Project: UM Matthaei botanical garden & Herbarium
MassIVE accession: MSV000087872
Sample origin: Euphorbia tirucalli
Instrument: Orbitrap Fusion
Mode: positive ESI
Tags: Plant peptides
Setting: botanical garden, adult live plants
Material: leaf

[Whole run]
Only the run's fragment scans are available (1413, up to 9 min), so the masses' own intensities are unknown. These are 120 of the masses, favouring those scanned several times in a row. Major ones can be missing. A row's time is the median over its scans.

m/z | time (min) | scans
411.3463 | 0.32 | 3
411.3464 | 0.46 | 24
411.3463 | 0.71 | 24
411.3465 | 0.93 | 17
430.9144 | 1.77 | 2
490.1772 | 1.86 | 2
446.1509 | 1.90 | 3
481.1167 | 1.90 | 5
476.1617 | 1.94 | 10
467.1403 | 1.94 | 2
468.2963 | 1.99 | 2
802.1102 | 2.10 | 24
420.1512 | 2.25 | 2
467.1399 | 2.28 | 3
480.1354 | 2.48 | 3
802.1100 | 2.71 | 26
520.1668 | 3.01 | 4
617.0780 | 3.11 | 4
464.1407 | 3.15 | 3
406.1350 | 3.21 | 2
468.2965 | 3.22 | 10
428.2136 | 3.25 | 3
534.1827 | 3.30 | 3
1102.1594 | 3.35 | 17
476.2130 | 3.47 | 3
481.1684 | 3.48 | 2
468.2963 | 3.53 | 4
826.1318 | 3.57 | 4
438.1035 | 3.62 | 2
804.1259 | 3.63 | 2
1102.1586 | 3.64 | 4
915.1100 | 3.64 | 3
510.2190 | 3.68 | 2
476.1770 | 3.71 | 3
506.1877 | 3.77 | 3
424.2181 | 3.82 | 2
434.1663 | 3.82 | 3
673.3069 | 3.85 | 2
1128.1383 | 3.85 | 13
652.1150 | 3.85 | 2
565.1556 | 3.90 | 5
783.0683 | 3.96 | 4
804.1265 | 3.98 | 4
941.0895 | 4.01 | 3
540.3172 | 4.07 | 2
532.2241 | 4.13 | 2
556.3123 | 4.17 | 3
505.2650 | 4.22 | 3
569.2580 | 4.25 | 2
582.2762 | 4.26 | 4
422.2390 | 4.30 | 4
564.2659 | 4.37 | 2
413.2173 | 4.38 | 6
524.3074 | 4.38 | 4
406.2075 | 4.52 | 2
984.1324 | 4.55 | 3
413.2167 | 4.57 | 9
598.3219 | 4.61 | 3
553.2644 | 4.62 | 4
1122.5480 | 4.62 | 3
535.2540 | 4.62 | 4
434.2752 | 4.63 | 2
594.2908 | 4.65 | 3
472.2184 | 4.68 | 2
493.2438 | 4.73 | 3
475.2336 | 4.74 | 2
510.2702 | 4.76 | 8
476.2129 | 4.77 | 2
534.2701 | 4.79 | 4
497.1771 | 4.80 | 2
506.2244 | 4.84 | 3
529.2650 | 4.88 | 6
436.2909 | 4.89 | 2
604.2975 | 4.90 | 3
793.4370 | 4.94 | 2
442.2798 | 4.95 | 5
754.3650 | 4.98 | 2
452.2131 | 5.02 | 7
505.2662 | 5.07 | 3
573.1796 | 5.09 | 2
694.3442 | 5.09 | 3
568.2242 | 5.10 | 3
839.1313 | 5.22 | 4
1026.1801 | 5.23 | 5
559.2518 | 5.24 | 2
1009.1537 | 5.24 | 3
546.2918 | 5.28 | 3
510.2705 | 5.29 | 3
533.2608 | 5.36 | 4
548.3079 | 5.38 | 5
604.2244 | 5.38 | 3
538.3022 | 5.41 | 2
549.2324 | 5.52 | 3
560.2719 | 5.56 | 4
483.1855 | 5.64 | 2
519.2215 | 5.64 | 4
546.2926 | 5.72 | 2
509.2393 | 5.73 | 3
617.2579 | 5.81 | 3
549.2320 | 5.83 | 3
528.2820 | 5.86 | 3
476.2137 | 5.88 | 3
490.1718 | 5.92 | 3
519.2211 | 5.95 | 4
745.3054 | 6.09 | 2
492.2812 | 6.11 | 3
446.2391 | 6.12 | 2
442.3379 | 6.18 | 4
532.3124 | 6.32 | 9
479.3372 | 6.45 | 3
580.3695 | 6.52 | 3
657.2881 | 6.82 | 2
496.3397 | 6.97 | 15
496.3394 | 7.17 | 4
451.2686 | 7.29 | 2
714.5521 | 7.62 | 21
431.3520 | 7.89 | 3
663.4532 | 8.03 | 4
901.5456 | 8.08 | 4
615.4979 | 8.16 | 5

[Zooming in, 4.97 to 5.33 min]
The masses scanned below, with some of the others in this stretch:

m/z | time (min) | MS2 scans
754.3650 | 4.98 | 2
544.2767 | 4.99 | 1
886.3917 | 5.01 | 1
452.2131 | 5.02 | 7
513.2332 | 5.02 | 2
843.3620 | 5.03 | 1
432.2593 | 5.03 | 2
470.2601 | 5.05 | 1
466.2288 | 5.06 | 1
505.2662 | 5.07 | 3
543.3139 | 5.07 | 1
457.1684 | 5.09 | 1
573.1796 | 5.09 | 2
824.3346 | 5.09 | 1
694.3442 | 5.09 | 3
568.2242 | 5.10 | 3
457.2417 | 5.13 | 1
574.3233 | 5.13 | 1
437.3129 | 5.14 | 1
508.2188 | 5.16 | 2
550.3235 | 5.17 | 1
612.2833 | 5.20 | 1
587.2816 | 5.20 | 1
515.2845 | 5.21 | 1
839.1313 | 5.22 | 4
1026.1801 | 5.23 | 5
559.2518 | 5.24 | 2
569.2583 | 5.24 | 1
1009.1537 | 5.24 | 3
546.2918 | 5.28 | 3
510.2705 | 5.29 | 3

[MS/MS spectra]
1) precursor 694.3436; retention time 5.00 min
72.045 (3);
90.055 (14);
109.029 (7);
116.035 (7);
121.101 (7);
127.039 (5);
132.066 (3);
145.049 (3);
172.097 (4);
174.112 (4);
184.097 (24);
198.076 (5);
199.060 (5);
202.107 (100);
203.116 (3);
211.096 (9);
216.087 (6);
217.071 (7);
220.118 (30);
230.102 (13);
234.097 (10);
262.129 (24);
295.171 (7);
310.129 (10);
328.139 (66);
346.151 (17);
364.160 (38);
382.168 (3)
Ranked ion formulas (unconfirmed): C35H52NO13+ 0.75. If C35H52NO13+: fragment formulas: 364.160 C15H26NO9+, 346.151 C15H24NO8+, 328.139 C15H22NO7+, 310.129 C15H20NO6+, 295.171 C20H23O2+, 262.129 C11H20NO6+, 234.097 C9H16NO6+, 230.102 C10H16NO5+, 220.118 C9H18NO5+, 217.071 C9H13O6+, 216.087 C9H14NO5+, 202.107 C9H16NO4+, 199.060 C9H11O5+, 198.076 C9H12NO4+, 184.097 C9H14NO3+, 174.112 C8H16NO3+, 121.101 C9H13+, 116.035 C4H6NO3+, 109.029 C6H5O2+, 90.055 C3H8NO2+. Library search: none.

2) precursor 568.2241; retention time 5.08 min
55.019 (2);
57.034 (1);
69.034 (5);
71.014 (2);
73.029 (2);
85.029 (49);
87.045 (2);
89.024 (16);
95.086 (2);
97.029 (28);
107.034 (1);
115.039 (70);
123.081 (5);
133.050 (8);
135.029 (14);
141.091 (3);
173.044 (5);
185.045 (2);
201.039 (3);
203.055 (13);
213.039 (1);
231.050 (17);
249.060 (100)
C23H38NO15+; most likely C23H34O15 as [M+NH4]+. No structure assigned. Confidence 0.95.
Peaks: 69.034 = C4H5O+ | 85.029 = C4H5O2+ | 89.024 = C3H5O3+ | 97.029 = C5H5O2+ | 115.039 = C5H7O3+ | 123.081 = C8H11O+ | 133.050 = C5H9O4+ | 135.029 = C4H7O5+ | 173.044 = C7H9O5+ | 203.055 = C8H11O6+ | 231.050 = C9H11O7+ | 249.060 = C9H13O8+

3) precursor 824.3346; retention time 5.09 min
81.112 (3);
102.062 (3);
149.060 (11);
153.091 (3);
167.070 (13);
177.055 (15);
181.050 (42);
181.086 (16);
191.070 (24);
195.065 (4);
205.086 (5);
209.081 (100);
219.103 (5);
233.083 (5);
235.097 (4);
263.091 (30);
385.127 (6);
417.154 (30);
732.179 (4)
C39H54NO18+; most likely C39H50O18 as [M+NH4]+. No structure assigned. Confidence 0.98.
Chance of each structure for C39H50O18 [M+NH4]+: COc1cc(C2OCC3C(c4cc(OC)c(OC(CO)C(O)c5cc(OC)c(OC6OC(CO)C(O)C(O)C6O)c(OC)c5)c(OC)c4)OCC23)cc(OC)c1O 9% | COc1cc(C(O)C(CO)Oc2c(OC)cc(C3OCC4C(c5cc(OC)c(OC6OC(CO)C(O)C(O)C6O)c(OC)c5)OCC34)cc2OC)cc(OC)c1O 7% | something else 84%
Peaks: 149.060 = C9H9O2+ | 167.070 = C9H11O3+ | 177.055 = C10H9O3+ | 181.050 = C9H9O4+ | 181.086 = C10H13O3+ | 205.086 = C12H13O3+ | 209.081 = C11H13O4+ | 219.103 = C13H15O3+ | 233.083 = C13H13O4+ | 235.097 = C13H15O4+ | 263.091 = C14H15O5+ | 385.127 = C21H21O7+ | 417.154 = C22H25O8+

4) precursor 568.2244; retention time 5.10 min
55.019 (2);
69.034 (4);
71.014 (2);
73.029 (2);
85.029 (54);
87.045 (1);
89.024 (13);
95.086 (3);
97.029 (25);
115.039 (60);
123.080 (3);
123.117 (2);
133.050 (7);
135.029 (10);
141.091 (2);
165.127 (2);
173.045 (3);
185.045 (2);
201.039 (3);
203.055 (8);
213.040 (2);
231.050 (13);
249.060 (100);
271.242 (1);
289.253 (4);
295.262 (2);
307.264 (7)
C23H38NO15+; most likely C23H34O15 as [M+NH4]+. No structure assigned. Confidence 0.95.
Peaks: 85.029 = C4H5O2+ | 89.024 = C3H5O3+ | 97.029 = C5H5O2+ | 115.039 = C5H7O3+ | 133.050 = C5H9O4+ | 135.029 = C4H7O5+ | 203.055 = C8H11O6+ | 231.050 = C9H11O7+ | 249.060 = C9H13O8+

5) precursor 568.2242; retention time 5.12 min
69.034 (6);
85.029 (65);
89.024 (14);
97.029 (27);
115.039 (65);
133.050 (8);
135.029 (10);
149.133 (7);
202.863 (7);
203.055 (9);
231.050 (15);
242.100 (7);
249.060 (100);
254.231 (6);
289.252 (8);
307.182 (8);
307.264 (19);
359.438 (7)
C23H38NO15+; most likely C23H34O15 as [M+NH4]+. No structure assigned. Confidence 0.95.
Peaks: 69.034 = C4H5O+ | 85.029 = C4H5O2+ | 89.024 = C3H5O3+ | 97.029 = C5H5O2+ | 115.039 = C5H7O3+ | 133.050 = C5H9O4+ | 135.029 = C4H7O5+ | 149.133 = C11H17+ | 203.055 = C8H11O6+ | 231.050 = C9H11O7+ | 249.060 = C9H13O8+

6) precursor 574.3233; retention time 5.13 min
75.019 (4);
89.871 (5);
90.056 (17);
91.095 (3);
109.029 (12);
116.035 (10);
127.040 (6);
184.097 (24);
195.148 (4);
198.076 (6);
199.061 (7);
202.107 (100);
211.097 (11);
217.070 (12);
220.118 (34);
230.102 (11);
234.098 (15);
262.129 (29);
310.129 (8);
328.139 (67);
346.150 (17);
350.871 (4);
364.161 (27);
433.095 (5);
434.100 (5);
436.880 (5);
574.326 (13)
Best ion formula, uncertain: C28H48NO11+. A better scan would help confirm this. Confidence 0.56.
Peaks: 109.029 = C6H5O2+ | 184.097 = C9H14NO3+ | 198.076 = C9H12NO4+ | 199.061 = C9H11O5+ | 202.107 = C9H16NO4+ | 211.097 = C11H15O4+ | 217.070 = C9H13O6+ | 220.118 = C9H18NO5+ | 230.102 = C10H16NO5+ | 234.098 = C9H16NO6+ | 262.129 = C11H20NO6+ | 310.129 = C15H20NO6+ | 328.139 = C15H22NO7+ | 346.150 = C15H24NO8+ | 364.161 = C15H26NO9+ | 574.326 = C28H48NO11+ precursor

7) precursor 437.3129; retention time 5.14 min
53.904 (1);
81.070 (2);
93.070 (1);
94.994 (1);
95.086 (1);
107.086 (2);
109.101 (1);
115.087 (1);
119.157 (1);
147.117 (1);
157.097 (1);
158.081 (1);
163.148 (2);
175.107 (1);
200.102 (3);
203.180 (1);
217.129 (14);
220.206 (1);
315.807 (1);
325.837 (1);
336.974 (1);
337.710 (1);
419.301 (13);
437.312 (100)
Best ion formula, uncertain: C23H41N4O4+. Confidence 0.88.
Peaks: 81.070 = C6H9+ | 93.070 = C7H9+ | 95.086 = C7H11+ | 107.086 = C8H11+ | 109.101 = C8H13+ | 115.087 = C5H11N2O+ | 147.117 = C11H15+ | 157.097 = C7H13N2O2+ | 158.081 = C7H12NO3+ | 163.148 = C12H19+ | 203.180 = C15H23+ | 217.129 = C8H17N4O3+ | 220.206 = C15H26N+ | 419.301 = C23H39N4O3+ loss of H2O | 437.312 = C23H41N4O4+ precursor

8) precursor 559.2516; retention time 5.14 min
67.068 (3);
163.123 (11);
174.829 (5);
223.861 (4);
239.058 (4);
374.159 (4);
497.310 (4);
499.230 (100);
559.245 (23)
Best ion formula, uncertain: C30H39O10+. A better scan would help confirm this.

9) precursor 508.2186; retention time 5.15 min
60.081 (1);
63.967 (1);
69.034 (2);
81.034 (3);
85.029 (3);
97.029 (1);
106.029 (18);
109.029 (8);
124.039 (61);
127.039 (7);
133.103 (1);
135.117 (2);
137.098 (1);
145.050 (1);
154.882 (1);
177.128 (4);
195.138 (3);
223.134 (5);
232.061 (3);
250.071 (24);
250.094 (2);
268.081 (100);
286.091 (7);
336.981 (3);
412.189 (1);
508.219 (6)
The ion is C25H34NO10+. Confidence 0.95.
Peaks: 106.029 = C6H4NO+ | 109.029 = C6H5O2+ | 124.039 = C6H6NO2+ | 177.128 = C12H17O+ | 223.134 = C13H19O3+ | 250.071 = C12H12NO5+ | 268.081 = C12H14NO6+ | 508.219 = C25H34NO10+ precursor

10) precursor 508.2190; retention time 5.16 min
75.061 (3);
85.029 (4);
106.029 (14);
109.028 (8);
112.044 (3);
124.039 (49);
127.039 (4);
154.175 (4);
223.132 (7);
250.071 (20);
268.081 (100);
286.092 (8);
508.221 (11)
The ion is C25H34NO10+. Confidence 0.95.
Peaks: 85.029 = C4H5O2+ | 106.029 = C6H4NO+ | 109.028 = C6H5O2+ | 124.039 = C6H6NO2+ | 250.071 = C12H12NO5+ | 268.081 = C12H14NO6+ | 286.092 = C12H16NO7+ | 508.221 = C25H34NO10+ precursor

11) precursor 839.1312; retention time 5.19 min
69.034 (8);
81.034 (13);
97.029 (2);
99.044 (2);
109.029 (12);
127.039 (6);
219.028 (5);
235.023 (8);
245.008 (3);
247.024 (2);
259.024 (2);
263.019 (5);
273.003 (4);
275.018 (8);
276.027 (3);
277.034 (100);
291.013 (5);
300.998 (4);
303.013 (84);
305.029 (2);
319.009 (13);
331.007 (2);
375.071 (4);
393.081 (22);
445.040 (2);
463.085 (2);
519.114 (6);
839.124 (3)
The ion is C38H31O22+. Confidence 0.98. Class: Tannins.
Peaks: 69.034 = C4H5O+ | 81.034 = C5H5O+ | 109.029 = C6H5O2+ | 219.028 = C11H7O5+ | 235.023 = C11H7O6+ | 263.019 = C12H7O7+ | 275.018 = C13H7O7+ | 277.034 = C13H9O7+ | 291.013 = C13H7O8+ | 393.081 = C18H17O10+ | 519.114 = C24H23O13+ | 839.124 = C38H31O22+ precursor

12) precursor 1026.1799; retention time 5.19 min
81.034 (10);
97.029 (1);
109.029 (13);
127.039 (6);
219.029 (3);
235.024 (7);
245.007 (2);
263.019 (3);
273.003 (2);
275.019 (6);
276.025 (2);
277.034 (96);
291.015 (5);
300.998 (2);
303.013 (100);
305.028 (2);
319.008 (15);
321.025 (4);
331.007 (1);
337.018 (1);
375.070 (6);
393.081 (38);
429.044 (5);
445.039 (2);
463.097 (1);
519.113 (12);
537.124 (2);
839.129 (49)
Best ion formula, uncertain: C45H40NO27+. Confidence 0.81. Class: Tannins.
Peaks: 81.034 = C5H5O+ | 109.029 = C6H5O2+ | 235.024 = C11H7O6+ | 275.019 = C13H7O7+ | 277.034 = C13H9O7+ | 291.015 = C13H7O8+ | 321.025 = C14H9O9+ | 393.081 = C18H17O10+ | 519.113 = C24H23O13+ | 839.129 = C38H31O22+

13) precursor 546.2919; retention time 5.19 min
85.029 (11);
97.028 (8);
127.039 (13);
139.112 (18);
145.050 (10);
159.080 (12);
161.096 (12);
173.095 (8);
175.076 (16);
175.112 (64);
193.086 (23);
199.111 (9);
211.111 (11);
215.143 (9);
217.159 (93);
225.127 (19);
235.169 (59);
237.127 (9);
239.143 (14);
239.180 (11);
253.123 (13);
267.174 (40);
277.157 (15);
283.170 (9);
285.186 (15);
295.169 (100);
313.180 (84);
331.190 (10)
Best ion formula, uncertain: C26H44NO11+. Confidence 0.84.
Peaks: 85.029 = C4H5O2+ | 97.028 = C5H5O2+ | 139.112 = C9H15O+ | 145.050 = C6H9O4+ | 159.080 = C11H11O+ | 161.096 = C11H13O+ | 175.076 = C11H11O2+ | 175.112 = C12H15O+ | 193.086 = C11H13O3+ | 199.111 = C14H15O+ | 211.111 = C15H15O+ | 215.143 = C15H19O+ | 217.159 = C15H21O+ | 225.127 = C16H17O+ | 235.169 = C15H23O2+ | 237.127 = C17H17O+ | 239.143 = C17H19O+ | 239.180 = C18H23+ | 253.123 = C17H17O2+ | 267.174 = C19H23O+ | 283.170 = C19H23O2+ | 285.186 = C19H25O2+ | 295.169 = C20H23O2+

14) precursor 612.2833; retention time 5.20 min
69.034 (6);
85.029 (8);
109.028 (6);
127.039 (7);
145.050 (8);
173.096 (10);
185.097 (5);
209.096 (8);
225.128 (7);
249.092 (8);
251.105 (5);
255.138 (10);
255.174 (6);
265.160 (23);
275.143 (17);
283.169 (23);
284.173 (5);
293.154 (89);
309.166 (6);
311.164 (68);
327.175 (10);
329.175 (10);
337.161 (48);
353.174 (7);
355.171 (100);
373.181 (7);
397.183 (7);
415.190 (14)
Small ions: 85.029 C4H5O2+, 69.034 C4H5O+. Formula: undetermined. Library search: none.

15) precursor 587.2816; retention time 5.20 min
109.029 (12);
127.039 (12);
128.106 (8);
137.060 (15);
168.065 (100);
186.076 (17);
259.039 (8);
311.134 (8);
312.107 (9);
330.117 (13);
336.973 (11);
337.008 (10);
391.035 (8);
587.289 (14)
Best ion formula, uncertain: C27H43N2O12+. Another ion of the same compound would help confirm this. Confidence 0.65.
Peaks: 109.029 = C6H5O2+ | 137.060 = C8H9O2+ | 168.065 = C8H10NO3+ | 186.076 = C8H12NO4+ | 311.134 = C12H23O9+ | 587.289 = C27H43N2O12+ precursor

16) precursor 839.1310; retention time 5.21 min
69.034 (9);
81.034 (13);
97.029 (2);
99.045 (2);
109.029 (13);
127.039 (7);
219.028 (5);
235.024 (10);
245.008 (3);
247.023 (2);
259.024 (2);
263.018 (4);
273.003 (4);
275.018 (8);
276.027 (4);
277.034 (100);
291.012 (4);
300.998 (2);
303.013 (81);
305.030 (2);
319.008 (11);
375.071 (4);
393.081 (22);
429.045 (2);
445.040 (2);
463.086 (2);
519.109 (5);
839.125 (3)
The ion is C38H31O22+. Confidence 0.98.
Peaks: 69.034 = C4H5O+ | 81.034 = C5H5O+ | 109.029 = C6H5O2+ | 219.028 = C11H7O5+ | 235.024 = C11H7O6+ | 275.018 = C13H7O7+ | 277.034 = C13H9O7+ | 375.071 = C18H15O9+ | 393.081 = C18H17O10+ | 519.109 = C31H19O8+ | 839.125 = C38H31O22+ precursor

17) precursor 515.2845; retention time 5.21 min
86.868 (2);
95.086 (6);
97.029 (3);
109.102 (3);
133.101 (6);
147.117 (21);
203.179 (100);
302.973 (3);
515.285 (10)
Best ion formula, uncertain: C26H43O10+. Confidence 0.65.
Peaks: 95.086 = C7H11+ | 133.101 = C10H13+ | 147.117 = C11H15+ | 203.179 = C15H23+ | 515.285 = C26H43O10+ precursor

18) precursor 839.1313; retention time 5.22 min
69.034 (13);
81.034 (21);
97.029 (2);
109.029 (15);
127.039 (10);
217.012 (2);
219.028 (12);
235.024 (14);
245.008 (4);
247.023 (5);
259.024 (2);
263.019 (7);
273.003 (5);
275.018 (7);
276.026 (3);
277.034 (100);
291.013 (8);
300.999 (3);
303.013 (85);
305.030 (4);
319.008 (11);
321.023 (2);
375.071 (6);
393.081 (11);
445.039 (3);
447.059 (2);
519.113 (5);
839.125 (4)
The ion is C38H31O22+. Confidence 0.98. Class: Tannins.
Peaks: 69.034 = C4H5O+ | 81.034 = C5H5O+ | 109.029 = C6H5O2+ | 219.028 = C11H7O5+ | 235.024 = C11H7O6+ | 247.023 = C12H7O6+ | 263.019 = C12H7O7+ | 277.034 = C13H9O7+ | 375.071 = C18H15O9+ | 519.113 = C24H23O13+ | 839.125 = C38H31O22+ precursor

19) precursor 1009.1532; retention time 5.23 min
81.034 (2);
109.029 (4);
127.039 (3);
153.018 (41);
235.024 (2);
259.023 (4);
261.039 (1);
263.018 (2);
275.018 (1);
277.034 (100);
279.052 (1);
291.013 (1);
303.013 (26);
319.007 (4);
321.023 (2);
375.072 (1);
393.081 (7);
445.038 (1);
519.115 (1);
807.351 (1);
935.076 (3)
Best ion formula, uncertain: C45H37O27+. Another ion of the same compound would help confirm this. Confidence 0.79.
Peaks: 153.018 = C7H5O4+ | 277.034 = C13H9O7+ | 393.081 = C18H17O10+

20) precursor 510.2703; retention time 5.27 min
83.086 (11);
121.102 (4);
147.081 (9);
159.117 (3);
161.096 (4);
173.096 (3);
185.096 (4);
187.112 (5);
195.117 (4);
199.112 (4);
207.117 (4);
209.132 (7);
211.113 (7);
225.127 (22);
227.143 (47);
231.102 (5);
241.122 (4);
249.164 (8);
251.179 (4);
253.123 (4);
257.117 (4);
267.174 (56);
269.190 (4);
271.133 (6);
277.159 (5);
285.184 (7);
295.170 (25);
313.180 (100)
C26H40NO9+; most likely C26H36O9 as [M+NH4]+. No structure assigned. Confidence 0.97.
Peaks: 83.086 = C6H11+ | 121.102 = C9H13+ | 147.081 = C10H11O+ | 161.096 = C11H13O+ | 187.112 = C13H15O+ | 195.117 = C15H15+ | 209.132 = C16H17+ | 211.113 = C15H15O+ | 225.127 = C16H17O+ | 227.143 = C16H19O+ | 231.102 = C14H15O3+ | 249.164 = C19H21+ | 253.123 = C17H17O2+ | 267.174 = C19H23O+ | 269.190 = C19H25O+ | 271.133 = C17H19O3+ | 277.159 = C20H21O+ | 313.180 = C20H25O3+

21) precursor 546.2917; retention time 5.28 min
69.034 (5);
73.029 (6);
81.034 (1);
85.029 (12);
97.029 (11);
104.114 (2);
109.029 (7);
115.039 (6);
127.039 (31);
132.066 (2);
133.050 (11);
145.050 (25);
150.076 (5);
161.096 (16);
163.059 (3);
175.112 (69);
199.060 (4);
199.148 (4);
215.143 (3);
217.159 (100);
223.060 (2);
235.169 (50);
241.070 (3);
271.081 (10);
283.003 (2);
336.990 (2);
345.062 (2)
C26H44NO11+; most likely C26H40O11 as [M+NH4]+. No structure assigned. Confidence 0.98. Class: Prenol lipids.
Peaks: 69.034 = C4H5O+ | 73.029 = C3H5O2+ | 85.029 = C4H5O2+ | 97.029 = C5H5O2+ | 109.029 = C6H5O2+ | 115.039 = C5H7O3+ | 133.050 = C5H9O4+ | 145.050 = C6H9O4+ | 150.076 = C5H12NO4+ | 161.096 = C11H13O+ | 175.112 = C12H15O+ | 217.159 = C15H21O+ | 235.169 = C15H23O2+ | 271.081 = C12H15O7+

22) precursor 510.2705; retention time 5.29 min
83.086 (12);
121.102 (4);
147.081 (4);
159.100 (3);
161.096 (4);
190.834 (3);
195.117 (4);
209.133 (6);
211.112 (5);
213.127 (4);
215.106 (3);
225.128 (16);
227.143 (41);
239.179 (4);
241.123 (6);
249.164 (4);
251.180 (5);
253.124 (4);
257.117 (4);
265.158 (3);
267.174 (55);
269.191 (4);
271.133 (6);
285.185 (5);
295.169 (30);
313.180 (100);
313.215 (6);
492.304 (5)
C26H40NO9+; most likely C26H36O9 as [M+NH4]+. No structure assigned. Confidence 0.97.
Peaks: 83.086 = C6H11+ | 121.102 = C9H13+ | 195.117 = C15H15+ | 209.133 = C16H17+ | 211.112 = C15H15O+ | 225.128 = C16H17O+ | 227.143 = C16H19O+ | 239.179 = C18H23+ | 241.123 = C16H17O2+ | 249.164 = C19H21+ | 251.180 = C19H23+ | 253.124 = C17H17O2+ | 267.174 = C19H23O+ | 271.133 = C17H19O3+ | 285.185 = C19H25O2+ | 313.180 = C20H25O3+

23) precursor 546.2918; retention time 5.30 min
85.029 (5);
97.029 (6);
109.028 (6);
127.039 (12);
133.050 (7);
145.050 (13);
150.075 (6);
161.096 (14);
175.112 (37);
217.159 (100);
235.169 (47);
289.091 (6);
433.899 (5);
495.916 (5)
C26H44NO11+; most likely C26H40O11 as [M+NH4]+. No structure assigned. Confidence 0.98. Class: Prenol lipids.
Peaks: 85.029 = C4H5O2+ | 97.029 = C5H5O2+ | 109.028 = C6H5O2+ | 133.050 = C5H9O4+ | 145.050 = C6H9O4+ | 161.096 = C11H13O+ | 175.112 = C12H15O+ | 217.159 = C15H21O+ | 235.169 = C15H23O2+

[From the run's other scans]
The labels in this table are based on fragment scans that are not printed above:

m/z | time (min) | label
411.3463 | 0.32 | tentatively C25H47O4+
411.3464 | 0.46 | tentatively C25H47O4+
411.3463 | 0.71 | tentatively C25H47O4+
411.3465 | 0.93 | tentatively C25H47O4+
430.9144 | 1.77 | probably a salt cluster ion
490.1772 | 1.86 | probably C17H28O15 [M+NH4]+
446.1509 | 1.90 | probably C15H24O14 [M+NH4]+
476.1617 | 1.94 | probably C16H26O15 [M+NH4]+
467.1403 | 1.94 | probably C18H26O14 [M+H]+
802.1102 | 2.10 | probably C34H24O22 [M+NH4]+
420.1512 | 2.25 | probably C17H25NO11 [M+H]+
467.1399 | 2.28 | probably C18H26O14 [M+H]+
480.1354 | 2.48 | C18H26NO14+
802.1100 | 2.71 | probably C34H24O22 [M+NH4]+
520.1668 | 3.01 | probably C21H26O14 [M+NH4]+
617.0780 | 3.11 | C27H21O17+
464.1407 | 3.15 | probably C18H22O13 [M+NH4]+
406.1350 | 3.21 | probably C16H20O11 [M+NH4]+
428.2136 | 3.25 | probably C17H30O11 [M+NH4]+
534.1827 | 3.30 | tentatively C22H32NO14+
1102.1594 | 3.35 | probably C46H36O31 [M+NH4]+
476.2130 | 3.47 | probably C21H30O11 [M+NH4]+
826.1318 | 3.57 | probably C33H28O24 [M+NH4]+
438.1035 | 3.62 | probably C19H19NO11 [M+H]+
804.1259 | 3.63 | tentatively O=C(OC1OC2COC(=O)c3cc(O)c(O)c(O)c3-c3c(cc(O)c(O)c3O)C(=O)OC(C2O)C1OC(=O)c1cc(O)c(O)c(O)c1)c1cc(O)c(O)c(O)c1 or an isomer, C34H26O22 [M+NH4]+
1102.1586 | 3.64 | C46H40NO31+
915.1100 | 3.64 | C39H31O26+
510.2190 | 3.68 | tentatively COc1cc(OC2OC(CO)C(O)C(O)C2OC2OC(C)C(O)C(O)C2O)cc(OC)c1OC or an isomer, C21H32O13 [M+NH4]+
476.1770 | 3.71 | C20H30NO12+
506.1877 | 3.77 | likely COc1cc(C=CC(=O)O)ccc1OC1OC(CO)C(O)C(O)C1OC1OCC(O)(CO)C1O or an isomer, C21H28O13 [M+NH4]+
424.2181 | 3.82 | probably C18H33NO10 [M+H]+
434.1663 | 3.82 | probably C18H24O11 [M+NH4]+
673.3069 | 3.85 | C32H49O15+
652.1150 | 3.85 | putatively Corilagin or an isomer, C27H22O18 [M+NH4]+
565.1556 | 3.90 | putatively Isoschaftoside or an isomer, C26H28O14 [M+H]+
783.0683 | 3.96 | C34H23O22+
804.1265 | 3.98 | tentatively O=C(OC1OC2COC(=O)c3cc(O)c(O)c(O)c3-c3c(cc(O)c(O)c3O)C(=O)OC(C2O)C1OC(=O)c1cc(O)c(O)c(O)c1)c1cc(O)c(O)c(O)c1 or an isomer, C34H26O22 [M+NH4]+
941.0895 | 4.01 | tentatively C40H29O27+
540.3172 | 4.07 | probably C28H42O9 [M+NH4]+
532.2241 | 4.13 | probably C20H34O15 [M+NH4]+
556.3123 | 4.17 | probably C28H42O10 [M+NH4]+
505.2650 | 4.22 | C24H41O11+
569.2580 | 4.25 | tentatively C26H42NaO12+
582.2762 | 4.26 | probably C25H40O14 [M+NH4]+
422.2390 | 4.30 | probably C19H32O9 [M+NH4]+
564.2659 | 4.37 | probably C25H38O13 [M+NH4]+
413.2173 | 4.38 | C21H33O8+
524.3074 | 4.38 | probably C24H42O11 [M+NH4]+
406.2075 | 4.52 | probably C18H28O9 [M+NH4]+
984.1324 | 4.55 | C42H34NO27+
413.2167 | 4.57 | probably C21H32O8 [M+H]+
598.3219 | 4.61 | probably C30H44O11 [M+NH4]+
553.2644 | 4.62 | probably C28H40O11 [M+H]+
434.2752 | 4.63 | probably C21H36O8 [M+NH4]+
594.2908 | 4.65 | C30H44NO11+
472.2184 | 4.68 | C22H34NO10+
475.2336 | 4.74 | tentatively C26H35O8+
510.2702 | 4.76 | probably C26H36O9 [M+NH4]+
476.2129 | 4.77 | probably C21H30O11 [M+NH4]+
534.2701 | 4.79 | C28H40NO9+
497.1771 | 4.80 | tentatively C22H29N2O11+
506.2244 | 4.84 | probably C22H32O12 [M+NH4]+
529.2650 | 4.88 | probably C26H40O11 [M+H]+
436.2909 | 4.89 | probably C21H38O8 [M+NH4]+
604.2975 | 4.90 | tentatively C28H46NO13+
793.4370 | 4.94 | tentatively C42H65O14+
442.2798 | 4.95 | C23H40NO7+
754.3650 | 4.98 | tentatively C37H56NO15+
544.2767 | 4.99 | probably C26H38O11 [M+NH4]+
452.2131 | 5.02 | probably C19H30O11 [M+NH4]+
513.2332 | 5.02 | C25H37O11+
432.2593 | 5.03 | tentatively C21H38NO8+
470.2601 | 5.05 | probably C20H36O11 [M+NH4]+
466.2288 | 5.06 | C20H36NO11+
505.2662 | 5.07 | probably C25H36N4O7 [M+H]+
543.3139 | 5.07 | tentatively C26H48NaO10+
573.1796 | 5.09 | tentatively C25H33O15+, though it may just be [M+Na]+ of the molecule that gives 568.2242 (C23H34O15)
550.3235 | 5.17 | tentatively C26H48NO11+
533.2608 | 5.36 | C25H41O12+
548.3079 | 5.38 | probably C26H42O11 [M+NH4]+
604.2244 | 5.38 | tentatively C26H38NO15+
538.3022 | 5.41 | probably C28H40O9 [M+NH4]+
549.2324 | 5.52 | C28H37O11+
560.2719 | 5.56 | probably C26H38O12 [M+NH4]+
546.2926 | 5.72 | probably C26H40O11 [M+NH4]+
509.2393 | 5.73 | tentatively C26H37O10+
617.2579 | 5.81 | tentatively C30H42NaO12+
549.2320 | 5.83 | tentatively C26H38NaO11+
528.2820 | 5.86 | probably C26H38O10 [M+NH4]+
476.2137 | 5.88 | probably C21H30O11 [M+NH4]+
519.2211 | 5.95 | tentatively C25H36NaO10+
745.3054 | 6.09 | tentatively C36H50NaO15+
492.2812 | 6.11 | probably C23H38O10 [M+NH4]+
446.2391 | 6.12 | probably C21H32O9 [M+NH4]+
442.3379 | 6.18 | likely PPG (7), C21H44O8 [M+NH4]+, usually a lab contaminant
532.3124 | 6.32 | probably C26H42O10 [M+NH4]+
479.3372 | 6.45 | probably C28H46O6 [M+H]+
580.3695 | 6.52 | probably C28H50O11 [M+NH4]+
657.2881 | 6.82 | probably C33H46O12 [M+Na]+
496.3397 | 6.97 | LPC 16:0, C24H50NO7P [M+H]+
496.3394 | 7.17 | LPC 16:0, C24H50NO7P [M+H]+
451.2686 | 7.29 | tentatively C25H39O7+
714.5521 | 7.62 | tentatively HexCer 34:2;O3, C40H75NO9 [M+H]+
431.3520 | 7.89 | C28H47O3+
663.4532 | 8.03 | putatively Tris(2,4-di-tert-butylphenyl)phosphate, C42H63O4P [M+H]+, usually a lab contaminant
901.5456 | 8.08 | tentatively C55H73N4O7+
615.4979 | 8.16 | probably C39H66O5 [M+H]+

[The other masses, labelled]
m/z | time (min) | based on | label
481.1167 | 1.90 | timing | probably [M+Na]+ of the molecule that gives 476.1617 (C16H26O15)
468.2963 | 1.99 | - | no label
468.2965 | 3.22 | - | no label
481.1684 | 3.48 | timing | probably [M+Na]+ of the molecule that gives 476.2130 (C21H30O11)
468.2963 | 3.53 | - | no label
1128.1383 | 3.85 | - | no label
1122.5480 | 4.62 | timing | probably [2M+NH4]+ of the molecule that gives 553.2644 (C28H40O11)
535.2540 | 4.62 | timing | probably [M+H-H2O]+ of the molecule that gives 553.2644 (C28H40O11)
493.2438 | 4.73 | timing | probably [M+H]+ of the molecule that gives 510.2702 (C26H36O9)
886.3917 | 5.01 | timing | probably [2M+NH4]+ of the molecule that gives 452.2131 (C19H30O11)
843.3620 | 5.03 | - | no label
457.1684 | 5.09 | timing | probably [M+Na]+ of the molecule that gives 452.2131 (C19H30O11)
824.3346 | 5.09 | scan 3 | probably C39H50O18 [M+NH4]+
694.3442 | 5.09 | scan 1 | no label
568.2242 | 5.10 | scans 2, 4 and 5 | probably C23H34O15 [M+NH4]+
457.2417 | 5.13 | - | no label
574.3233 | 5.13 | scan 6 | tentatively C28H48NO11+
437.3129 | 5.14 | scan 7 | tentatively C23H41N4O4+
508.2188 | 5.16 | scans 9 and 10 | C25H34NO10+
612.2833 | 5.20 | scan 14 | no label
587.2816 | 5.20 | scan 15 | tentatively C27H43N2O12+
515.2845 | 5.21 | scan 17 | tentatively C26H43O10+
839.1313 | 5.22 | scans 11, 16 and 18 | C38H31O22+
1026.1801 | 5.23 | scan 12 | tentatively C45H40NO27+
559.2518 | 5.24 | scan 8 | tentatively C30H39O10+
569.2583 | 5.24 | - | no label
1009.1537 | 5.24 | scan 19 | tentatively C45H37O27+
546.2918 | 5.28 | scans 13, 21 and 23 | probably C26H40O11 [M+NH4]+
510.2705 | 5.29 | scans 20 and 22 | probably C26H36O9 [M+NH4]+
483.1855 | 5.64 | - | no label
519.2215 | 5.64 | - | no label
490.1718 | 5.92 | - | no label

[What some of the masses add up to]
- At 1.94 min, 2 masses probably come from one molecule, C16H26O15: 476.1617 [M+NH4]+ and 481.1167 [M+Na]+.
- At 3.47 min, 2 masses probably come from one molecule, C21H30O11: 476.2130 [M+NH4]+ and 481.1684 [M+Na]+.
- At 4.62 min, 3 masses probably come from one molecule, C28H40O11: 553.2644 [M+H]+, 535.2540 [M+H-H2O]+ and 1122.5480 [2M+NH4]+.
- At 4.76 min, 2 masses probably come from one molecule, C26H36O9: 510.2702 [M+NH4]+ and 493.2438 [M+H]+.
- At 5.02 min, 3 masses probably come from one molecule, C19H30O11: 452.2131 [M+NH4]+, 457.1684 [M+Na]+ and 886.3917 [2M+NH4]+.